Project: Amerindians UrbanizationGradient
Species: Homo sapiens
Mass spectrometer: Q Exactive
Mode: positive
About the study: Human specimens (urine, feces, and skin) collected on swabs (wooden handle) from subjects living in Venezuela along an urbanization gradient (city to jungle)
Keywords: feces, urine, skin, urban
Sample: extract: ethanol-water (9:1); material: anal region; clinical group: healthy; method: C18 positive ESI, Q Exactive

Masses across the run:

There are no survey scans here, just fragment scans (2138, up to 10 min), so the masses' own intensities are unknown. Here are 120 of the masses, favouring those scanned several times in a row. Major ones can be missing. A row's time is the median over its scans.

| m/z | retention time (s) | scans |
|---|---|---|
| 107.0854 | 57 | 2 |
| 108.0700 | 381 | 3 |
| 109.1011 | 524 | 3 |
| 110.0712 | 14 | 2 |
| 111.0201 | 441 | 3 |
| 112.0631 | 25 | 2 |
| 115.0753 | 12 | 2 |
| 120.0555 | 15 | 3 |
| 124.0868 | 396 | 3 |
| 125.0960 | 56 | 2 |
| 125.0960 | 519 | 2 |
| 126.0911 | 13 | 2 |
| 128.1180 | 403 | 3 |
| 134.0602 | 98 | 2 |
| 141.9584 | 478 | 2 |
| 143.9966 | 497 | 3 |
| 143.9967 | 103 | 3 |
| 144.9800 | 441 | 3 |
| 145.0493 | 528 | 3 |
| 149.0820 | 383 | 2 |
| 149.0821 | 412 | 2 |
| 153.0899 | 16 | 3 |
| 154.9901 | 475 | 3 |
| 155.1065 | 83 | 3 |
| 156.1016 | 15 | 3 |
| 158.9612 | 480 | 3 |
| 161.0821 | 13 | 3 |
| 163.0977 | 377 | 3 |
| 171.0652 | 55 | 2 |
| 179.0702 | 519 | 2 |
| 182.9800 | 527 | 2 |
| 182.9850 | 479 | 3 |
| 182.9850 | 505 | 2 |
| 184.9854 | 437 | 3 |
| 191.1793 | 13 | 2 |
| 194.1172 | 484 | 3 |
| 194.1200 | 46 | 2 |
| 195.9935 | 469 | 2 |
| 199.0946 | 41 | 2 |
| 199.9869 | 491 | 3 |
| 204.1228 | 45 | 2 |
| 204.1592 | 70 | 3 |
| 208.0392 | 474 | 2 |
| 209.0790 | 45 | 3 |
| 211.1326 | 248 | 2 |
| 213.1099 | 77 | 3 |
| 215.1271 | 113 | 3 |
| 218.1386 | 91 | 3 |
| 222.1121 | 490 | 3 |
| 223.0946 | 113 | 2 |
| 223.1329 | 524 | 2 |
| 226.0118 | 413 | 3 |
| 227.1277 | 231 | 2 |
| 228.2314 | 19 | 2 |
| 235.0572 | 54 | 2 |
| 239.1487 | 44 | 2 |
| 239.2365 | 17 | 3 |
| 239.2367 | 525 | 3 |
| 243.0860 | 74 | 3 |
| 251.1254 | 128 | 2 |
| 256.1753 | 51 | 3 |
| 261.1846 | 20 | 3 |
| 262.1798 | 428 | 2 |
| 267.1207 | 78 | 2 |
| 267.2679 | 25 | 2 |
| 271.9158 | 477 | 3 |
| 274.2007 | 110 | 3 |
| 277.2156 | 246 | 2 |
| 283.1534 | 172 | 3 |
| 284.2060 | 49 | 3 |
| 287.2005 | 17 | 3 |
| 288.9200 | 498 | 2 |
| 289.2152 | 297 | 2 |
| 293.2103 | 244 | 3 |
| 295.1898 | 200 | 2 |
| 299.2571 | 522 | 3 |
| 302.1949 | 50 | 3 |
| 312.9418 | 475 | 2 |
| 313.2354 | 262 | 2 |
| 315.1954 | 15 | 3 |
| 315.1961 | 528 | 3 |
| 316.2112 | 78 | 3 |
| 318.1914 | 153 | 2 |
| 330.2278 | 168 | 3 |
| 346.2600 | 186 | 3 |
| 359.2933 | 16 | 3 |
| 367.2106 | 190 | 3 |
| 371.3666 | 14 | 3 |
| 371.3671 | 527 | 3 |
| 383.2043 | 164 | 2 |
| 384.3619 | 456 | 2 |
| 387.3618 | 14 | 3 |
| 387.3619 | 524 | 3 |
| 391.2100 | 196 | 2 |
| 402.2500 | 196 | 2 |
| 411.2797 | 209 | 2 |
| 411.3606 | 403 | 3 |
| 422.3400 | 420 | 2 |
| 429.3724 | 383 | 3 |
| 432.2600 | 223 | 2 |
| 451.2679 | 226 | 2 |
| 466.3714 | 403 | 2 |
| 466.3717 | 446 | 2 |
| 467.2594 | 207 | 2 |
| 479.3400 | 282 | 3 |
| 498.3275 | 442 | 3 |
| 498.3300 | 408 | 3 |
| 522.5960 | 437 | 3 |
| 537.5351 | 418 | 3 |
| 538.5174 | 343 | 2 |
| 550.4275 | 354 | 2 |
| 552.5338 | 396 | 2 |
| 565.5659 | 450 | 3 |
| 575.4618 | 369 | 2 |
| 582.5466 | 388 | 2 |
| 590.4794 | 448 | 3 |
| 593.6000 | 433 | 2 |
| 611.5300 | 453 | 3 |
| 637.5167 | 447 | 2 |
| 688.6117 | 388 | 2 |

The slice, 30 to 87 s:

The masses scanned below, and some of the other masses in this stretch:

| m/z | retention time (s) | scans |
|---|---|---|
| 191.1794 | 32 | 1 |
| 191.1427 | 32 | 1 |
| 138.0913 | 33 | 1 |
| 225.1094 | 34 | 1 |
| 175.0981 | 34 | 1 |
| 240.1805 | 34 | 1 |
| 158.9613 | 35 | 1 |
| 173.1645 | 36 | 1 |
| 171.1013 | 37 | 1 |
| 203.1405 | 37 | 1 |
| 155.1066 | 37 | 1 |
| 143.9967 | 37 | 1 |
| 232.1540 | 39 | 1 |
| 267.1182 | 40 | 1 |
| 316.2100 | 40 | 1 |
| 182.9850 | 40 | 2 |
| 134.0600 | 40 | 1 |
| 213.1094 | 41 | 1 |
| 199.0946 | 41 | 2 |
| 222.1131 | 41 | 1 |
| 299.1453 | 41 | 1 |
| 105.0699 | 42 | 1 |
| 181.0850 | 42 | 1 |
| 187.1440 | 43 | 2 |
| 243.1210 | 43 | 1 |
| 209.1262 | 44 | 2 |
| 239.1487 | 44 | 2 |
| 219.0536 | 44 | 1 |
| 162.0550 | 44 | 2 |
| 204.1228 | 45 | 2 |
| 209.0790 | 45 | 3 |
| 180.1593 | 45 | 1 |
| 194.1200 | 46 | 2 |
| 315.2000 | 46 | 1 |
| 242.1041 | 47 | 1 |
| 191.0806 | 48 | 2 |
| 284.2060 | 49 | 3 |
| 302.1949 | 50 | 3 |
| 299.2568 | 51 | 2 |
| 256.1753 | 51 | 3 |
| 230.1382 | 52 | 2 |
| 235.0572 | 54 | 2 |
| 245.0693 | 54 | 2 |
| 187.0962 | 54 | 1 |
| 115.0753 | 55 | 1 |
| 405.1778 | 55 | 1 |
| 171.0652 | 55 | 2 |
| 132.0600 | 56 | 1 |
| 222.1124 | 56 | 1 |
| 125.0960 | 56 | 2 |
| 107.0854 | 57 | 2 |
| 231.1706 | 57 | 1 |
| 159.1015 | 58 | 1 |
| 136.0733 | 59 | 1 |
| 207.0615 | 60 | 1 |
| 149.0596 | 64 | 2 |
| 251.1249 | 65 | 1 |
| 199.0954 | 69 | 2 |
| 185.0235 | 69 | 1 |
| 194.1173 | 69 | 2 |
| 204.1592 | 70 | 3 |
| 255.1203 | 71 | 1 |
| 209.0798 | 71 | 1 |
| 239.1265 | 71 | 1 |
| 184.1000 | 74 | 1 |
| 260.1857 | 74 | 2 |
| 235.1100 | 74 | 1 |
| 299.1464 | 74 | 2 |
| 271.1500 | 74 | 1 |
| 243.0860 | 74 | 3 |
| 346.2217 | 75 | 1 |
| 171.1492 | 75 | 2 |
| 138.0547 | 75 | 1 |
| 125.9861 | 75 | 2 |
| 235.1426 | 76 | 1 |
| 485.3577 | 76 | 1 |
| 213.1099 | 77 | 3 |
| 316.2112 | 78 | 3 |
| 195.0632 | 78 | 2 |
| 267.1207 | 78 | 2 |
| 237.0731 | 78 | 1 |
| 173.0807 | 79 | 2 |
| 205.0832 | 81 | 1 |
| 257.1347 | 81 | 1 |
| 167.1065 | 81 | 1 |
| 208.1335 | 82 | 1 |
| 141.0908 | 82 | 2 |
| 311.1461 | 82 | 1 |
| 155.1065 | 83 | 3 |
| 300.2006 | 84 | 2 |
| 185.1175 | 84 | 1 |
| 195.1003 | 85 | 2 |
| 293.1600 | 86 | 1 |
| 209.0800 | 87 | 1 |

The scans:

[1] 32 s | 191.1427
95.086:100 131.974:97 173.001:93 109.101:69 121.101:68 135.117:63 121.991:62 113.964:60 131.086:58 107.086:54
Composition C13H19O+; not identified further.

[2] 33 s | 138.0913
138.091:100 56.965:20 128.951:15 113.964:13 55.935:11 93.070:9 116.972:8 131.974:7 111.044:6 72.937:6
Ion C8H12NO+, likely [M+H]+ of C8H11NO; structure open.

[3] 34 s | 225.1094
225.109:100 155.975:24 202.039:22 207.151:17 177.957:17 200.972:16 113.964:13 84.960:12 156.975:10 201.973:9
Tentative composition C10H18NaO4+. A better scan would help confirm this. Some main peaks are unassigned, so the spectrum may be mixed.

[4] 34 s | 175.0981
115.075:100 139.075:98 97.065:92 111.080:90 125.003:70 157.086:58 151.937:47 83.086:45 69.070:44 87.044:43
Tentative composition C9H11N4+. A better scan would help confirm this.

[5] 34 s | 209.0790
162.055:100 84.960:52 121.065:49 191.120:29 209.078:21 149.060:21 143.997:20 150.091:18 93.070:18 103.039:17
Small ions: 103.039 C4H7O3+, 93.070 C7H9+. No confident formula. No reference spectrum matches.

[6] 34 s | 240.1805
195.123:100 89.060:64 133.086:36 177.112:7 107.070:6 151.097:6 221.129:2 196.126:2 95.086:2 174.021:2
[M+NH4]+ of C10H22O5, probably 3,6,9,12-Tetraoxatetradecan-1-ol, CCOCCOCCOCCOCCO. Estimated probability 0.73.
Assigned peaks: 195.123 C8H19O5+ loss of C2H7N | 177.112 C8H17O4+ | 151.097 C6H15O4+ from *OCCOCCOCCO | 107.070 C4H11O3+ from *OCCOCCO | 89.060 C4H9O2+
Ranked candidates for C10H22O5 [M+NH4]+: 3,6,9,12-Tetraoxatetradecan-1-ol, CCOCCOCCOCCOCCO (0.73) | none of these (0.27)

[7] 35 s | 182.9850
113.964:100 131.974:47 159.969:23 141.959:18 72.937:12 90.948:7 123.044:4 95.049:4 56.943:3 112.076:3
Likely inorganic or metal-containing ion. Estimated probability 0.80.

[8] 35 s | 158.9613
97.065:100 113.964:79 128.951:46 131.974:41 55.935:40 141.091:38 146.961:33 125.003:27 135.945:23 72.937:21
Likely salt cluster ion. Estimated probability 0.80.

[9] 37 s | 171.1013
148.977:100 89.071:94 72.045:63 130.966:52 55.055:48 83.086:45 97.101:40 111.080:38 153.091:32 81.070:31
Composition C9H15O3+; not identified further. Estimated probability 0.99.
Assigned peaks: 153.091 C9H13O2+ loss of H2O | 111.080 C7H11O+ loss of C2H4O2 | 97.101 C7H13+ loss of C2H2O3 | 83.086 C6H11+ loss of C3H4O3 | 81.070 C6H9+ loss of C3H6O3 | 55.055 C4H7+

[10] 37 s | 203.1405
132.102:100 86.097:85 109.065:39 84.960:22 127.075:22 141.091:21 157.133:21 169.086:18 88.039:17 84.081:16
Small ions: 88.039 C3H6NO2+, 86.097 C5H12N+, 84.081 C5H10N+. Commonly read as 86.097 (leucine or isoleucine immonium), 84.081 (lysine or pipecolate immonium), though other structures fit. No confident formula. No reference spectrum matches.

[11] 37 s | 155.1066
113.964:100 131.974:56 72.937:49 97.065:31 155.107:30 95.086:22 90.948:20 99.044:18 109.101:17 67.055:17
Ion C9H15O2+, likely [M+H]+ of C9H14O2; structure open. Some main peaks are unassigned, so the spectrum may be mixed.

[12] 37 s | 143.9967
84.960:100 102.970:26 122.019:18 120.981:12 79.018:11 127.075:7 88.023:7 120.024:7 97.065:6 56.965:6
Likely inorganic or metal-containing ion. Estimated probability 0.80.

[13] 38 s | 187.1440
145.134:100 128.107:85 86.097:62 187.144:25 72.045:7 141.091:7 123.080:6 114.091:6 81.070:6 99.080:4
N-(5-acetamidopentyl)acetamide, C9H18N2O2, [M+H]+, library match (level 2). SMILES CC(=O)NCCCCCNC(C)=O A positional isomer or stereoisomer could give the same spectrum.
Assigned peaks: 187.144 precursor | 145.134 C7H17N2O+ loss of C2H2O | 128.107 C7H14NO+ from *CCCCCNC(C)=O | 114.091 C6H12NO+ from *CCCCNC(C)=O | 86.097 C5H12N+ | 72.045 C3H6NO+

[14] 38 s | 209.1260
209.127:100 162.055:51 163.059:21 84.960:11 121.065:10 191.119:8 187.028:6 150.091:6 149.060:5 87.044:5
Comes out with scan 13, and the two masses fit one molecule, C9H18N2O2, as [M+H]+ there and [M+Na]+ here. So this ion is probably C9H18N2NaO2+.

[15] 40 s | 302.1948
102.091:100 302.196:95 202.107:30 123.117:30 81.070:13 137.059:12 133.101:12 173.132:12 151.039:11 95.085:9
Ion C15H28NO5+, likely [M+H]+ of C15H27NO5; structure open. Estimated probability 0.72.
Assigned peaks: 302.196 precursor | 202.107 C9H16NO4+ | 173.132 C13H17+ | 151.039 C8H7O3+ | 137.059 C8H9O2+ | 123.117 C9H15+ | 102.091 C5H12NO+ | 95.085 C7H11+ | 81.070 C6H9+
Ranked candidates for C15H27NO5 [M+H]+: CC1(C)CC(OC(=O)CCC(=O)O)CC(C)(C)N1CCO (0.23) | CC1(C)CC(O)CC(C)(C)N1C(CCCC(=O)O)C(=O)O (in silico) (0.03) | none of these (0.74)

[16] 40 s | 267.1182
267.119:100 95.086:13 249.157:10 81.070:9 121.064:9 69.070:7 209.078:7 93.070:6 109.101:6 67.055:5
Tentative composition C12H20NaO5+. A better scan would help confirm this. Estimated probability 0.68.
Assigned peaks: 267.119 precursor | 209.078 C9H14NaO4+ loss of C3H6O | 121.064 C8H9O+ | 109.101 C8H13+ | 95.086 C7H11+ | 93.070 C7H9+ | 81.070 C6H9+ | 69.070 C5H9+ | 67.055 C5H7+

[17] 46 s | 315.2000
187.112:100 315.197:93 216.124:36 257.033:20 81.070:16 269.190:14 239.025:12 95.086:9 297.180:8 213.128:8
Small ions: 95.086 C7H11+, 81.070 C6H9+. No confident formula. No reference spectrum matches.

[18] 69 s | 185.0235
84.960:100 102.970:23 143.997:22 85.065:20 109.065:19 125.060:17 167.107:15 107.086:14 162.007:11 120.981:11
Probably not a sample metabolite as such: calcium adduct ion, CaC6H8N3Na+. Estimated probability 0.73.

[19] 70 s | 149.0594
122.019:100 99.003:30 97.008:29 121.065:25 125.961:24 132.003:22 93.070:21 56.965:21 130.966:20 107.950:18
Tentative composition C9H9O2+. A better scan would help confirm this. Some main peaks are unassigned, so the spectrum may be mixed.

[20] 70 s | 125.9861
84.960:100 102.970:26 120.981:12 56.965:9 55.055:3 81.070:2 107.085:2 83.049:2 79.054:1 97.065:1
Probably not a sample metabolite as such: calcium adduct ion, CaC3H4NO2+. Estimated probability 0.65.

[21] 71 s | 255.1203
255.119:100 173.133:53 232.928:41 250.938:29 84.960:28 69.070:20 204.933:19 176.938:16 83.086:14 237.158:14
Tentative composition C11H20NaO5+. A better scan would help confirm this. Some main peaks are unassigned, so the spectrum may be mixed.

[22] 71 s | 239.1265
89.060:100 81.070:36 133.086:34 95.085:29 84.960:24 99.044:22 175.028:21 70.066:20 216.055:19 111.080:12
Small ions: 95.085 C7H11+, 89.060 C4H9O2+, 81.070 C6H9+, 70.066 C4H8N+. Commonly read as 89.060 (polyethylene glycol unit), 70.066 (proline immonium), though other structures fit. No confident formula. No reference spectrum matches.

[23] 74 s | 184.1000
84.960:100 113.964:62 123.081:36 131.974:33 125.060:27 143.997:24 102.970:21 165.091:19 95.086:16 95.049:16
No confident formula. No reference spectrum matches.

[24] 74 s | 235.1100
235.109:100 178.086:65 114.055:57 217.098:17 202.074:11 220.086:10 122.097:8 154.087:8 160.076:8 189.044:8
Small ions: 114.055 C5H8NO2+. No confident formula. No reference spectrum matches.

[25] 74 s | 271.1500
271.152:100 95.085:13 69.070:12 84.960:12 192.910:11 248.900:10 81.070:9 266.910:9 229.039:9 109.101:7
Tentative composition C12H24NaO5+. A better scan would help confirm this.

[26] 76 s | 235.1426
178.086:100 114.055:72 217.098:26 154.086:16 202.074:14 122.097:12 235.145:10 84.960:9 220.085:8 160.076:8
Tentative composition C13H19N2O2+. Estimated probability 0.77.
Assigned peaks: 235.145 precursor | 178.086 C10H12NO2+ loss of C3H7N | 160.076 C10H10NO+ loss of C3H9NO | 154.086 C8H12NO2+ loss of C5H7N | 122.097 C8H12N+ | 114.055 C5H8NO2+

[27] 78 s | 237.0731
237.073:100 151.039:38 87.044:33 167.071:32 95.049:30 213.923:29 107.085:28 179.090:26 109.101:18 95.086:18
Tentative composition C10H14NaO5+. Estimated probability 0.57.
Assigned peaks: 237.073 precursor | 167.071 C9H11O3+ loss of CH3NaO2 | 151.039 C8H7O3+ | 109.101 C8H13+ | 107.085 C8H11+ | 95.086 C7H11+ | 95.049 C6H7O+ | 87.044 C4H7O2+

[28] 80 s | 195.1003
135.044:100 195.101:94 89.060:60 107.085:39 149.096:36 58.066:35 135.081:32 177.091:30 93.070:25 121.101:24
Losses from the precursor: H2O to 177.091, C2H4O2 to 135.081. Small ions: 149.096 C10H13O+, 107.085 C8H11+, 93.070 C7H9+, 89.060 C4H9O2+, 58.066 C3H8N+. Commonly read as 89.060 (polyethylene glycol unit), though other structures fit. No confident formula. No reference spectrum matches.

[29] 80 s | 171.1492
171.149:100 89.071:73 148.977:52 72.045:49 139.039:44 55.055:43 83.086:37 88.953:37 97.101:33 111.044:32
Ion C9H19N2O+, likely [M+H]+ of C9H18N2O; structure open.

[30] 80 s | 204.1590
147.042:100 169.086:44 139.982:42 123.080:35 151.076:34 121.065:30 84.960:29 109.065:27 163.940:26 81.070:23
Ion C10H22NO3+, likely [M+NH4]+ of C10H18O3; structure open. Some main peaks are unassigned, so the spectrum may be mixed.

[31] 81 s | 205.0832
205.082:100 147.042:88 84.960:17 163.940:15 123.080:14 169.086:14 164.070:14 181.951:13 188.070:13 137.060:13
Tentative composition C10H14NaO3+. Estimated probability 0.78.
Assigned peaks: 205.082 precursor | 169.086 C9H13O3+ loss of CHNa | 147.042 C7H8NaO2+ loss of C3H6O | 137.060 C8H9O2+ loss of C2H5NaO | 123.080 C8H11O+ loss of C2H3NaO2

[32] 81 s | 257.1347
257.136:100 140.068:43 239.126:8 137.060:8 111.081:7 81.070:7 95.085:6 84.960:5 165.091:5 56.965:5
Small ions: 95.085 C7H11+, 81.070 C6H9+. No confident formula. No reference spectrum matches.

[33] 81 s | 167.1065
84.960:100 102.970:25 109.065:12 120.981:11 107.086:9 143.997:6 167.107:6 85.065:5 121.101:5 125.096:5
Ion C10H15O2+, likely [M+H]+ of C10H14O2; structure open. Some main peaks are unassigned, so the spectrum may be mixed.

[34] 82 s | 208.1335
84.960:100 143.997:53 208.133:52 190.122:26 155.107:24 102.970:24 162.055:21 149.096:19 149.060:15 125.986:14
Tentative composition C12H18NO2+. Some main peaks are unassigned, so the spectrum may be mixed.

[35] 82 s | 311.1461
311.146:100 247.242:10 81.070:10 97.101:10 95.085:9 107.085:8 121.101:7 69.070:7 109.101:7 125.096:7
Small ions: 109.101 C8H13+, 107.085 C8H11+, 97.101 C7H13+, 95.085 C7H11+, 81.070 C6H9+, 69.070 C5H9+. No confident formula. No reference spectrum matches.

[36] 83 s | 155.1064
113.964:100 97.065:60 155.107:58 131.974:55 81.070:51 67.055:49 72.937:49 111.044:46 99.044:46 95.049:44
Ion C9H15O2+, likely [M+H]+ of C9H14O2; structure open. Estimated probability 0.90.
Assigned peaks: 155.107 precursor | 111.044 C6H7O2+ loss of C3H8 | 99.044 C5H7O2+ loss of C4H8 | 97.065 C6H9O+ loss of C3H6O | 95.049 C6H7O+ loss of C3H8O | 81.070 C6H9+ loss of C3H6O2 | 67.055 C5H7+ loss of C4H8O2

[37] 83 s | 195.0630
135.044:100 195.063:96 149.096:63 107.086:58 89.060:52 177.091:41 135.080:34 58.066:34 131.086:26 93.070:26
Small ions: 93.070 C7H9+, 89.060 C4H9O2+, 58.066 C3H8N+. Commonly read as 89.060 (polyethylene glycol unit), though other structures fit. No confident formula. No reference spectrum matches.

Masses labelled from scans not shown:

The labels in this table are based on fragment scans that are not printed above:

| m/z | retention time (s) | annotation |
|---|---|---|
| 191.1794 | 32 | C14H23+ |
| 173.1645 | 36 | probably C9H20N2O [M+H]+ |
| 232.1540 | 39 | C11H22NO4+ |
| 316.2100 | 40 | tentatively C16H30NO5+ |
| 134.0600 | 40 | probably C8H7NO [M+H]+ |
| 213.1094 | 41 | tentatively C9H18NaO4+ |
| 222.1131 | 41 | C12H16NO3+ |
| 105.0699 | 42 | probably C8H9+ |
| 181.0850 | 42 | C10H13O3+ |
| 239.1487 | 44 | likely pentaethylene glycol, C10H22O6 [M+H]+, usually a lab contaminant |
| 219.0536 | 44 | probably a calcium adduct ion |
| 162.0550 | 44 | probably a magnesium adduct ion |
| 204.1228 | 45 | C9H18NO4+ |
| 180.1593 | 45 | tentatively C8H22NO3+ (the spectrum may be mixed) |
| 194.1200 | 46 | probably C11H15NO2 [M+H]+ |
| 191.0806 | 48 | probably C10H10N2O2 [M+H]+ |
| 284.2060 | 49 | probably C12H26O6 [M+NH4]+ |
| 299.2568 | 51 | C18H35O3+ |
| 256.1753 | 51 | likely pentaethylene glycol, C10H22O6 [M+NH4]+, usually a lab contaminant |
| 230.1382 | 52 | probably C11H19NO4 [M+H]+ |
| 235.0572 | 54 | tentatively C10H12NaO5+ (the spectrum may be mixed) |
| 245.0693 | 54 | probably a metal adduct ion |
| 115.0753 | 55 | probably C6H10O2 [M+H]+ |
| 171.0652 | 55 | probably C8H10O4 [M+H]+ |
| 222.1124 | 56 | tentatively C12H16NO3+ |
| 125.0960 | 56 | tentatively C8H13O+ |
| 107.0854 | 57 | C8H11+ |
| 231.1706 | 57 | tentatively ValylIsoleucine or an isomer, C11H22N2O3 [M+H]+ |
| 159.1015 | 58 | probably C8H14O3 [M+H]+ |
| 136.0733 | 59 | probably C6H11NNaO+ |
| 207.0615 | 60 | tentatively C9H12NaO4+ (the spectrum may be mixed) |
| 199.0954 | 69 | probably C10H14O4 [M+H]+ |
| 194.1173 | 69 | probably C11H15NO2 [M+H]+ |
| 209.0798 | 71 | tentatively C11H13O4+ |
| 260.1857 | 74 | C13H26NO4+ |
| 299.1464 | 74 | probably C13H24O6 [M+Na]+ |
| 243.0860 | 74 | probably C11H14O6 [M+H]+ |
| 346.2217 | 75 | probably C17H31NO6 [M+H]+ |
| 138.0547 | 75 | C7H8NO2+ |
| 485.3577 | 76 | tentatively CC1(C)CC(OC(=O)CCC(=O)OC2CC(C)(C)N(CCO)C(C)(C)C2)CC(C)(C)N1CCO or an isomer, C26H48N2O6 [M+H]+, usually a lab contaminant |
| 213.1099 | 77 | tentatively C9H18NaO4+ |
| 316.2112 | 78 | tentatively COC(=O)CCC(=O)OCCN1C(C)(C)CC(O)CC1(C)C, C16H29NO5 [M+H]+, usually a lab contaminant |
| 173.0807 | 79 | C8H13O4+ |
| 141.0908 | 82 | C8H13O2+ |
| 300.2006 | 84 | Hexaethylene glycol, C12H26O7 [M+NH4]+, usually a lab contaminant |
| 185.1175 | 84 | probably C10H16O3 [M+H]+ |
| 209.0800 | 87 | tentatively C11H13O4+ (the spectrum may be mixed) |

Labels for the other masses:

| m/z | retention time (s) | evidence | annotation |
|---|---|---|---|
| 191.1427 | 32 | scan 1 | probably C13H19O+ |
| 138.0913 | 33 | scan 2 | probably C8H11NO [M+H]+ |
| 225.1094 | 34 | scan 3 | tentatively C10H18NaO4+ (the spectrum may be mixed) |
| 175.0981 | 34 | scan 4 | tentatively C9H11N4+ |
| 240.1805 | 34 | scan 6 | likely 3,6,9,12-Tetraoxatetradecan-1-ol, C10H22O5 [M+NH4]+, usually a lab contaminant |
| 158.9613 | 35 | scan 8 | probably a salt cluster ion |
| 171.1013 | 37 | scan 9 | C9H15O3+ |
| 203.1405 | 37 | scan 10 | unlabelled |
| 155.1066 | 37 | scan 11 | probably C9H14O2 [M+H]+ (the spectrum may be mixed) |
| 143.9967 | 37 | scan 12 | probably an inorganic or metal-containing ion |
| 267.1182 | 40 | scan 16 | tentatively C12H20NaO5+ |
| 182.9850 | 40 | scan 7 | probably an inorganic or metal-containing ion |
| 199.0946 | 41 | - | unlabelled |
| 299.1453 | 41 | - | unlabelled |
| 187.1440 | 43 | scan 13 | putatively N-(5-acetamidopentyl)acetamide, C9H18N2O2 [M+H]+ |
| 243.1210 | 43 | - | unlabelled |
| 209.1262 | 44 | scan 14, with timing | probably [M+Na]+ of the molecule that gives 187.1440 (putatively N-(5-acetamidopentyl)acetamide) |
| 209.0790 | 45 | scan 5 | unlabelled |
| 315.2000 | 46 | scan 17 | unlabelled |
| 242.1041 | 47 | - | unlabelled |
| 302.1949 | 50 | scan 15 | probably C15H27NO5 [M+H]+ |
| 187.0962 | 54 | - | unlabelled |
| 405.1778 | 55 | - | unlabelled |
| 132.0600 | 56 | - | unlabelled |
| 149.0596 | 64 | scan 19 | tentatively C9H9O2+ (the spectrum may be mixed) |
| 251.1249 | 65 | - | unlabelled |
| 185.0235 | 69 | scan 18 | probably a calcium adduct ion |
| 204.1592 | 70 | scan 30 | probably C10H18O3 [M+NH4]+ (the spectrum may be mixed) |
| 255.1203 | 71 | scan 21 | tentatively C11H20NaO5+ (the spectrum may be mixed) |
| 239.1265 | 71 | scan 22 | unlabelled |
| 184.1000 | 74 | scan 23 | unlabelled |
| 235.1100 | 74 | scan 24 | unlabelled |
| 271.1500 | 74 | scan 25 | tentatively C12H24NaO5+ |
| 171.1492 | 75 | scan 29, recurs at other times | probably C9H18N2O [M+H]+ (perhaps background, or a peak's tail) |
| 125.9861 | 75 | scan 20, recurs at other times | probably a calcium adduct ion (perhaps background, or a peak's tail) |
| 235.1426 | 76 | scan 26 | tentatively C13H19N2O2+ |
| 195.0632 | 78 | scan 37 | unlabelled |
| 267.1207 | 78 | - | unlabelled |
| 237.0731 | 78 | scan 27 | tentatively C10H14NaO5+ |
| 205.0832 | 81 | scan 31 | tentatively C10H14NaO3+ |
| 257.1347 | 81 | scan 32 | unlabelled |
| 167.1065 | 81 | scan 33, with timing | probably [M+H-H2O]+ of the molecule that gives 185.1175 (C10H16O3) |
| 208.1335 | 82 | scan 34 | tentatively C12H18NO2+ (the spectrum may be mixed) |
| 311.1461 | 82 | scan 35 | unlabelled |
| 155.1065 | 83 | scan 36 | probably C9H14O2 [M+H]+ |
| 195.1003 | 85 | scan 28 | unlabelled |
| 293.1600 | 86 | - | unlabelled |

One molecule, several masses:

- At 43 s, 2 masses probably come from one molecule, putatively N-(5-acetamidopentyl)acetamide (C9H18N2O2): 187.1440 [M+H]+ and 209.1262 [M+Na]+.
- At 84 s, 2 masses probably come from one molecule, C10H16O3: 185.1175 [M+H]+ and 167.1065 [M+H-H2O]+.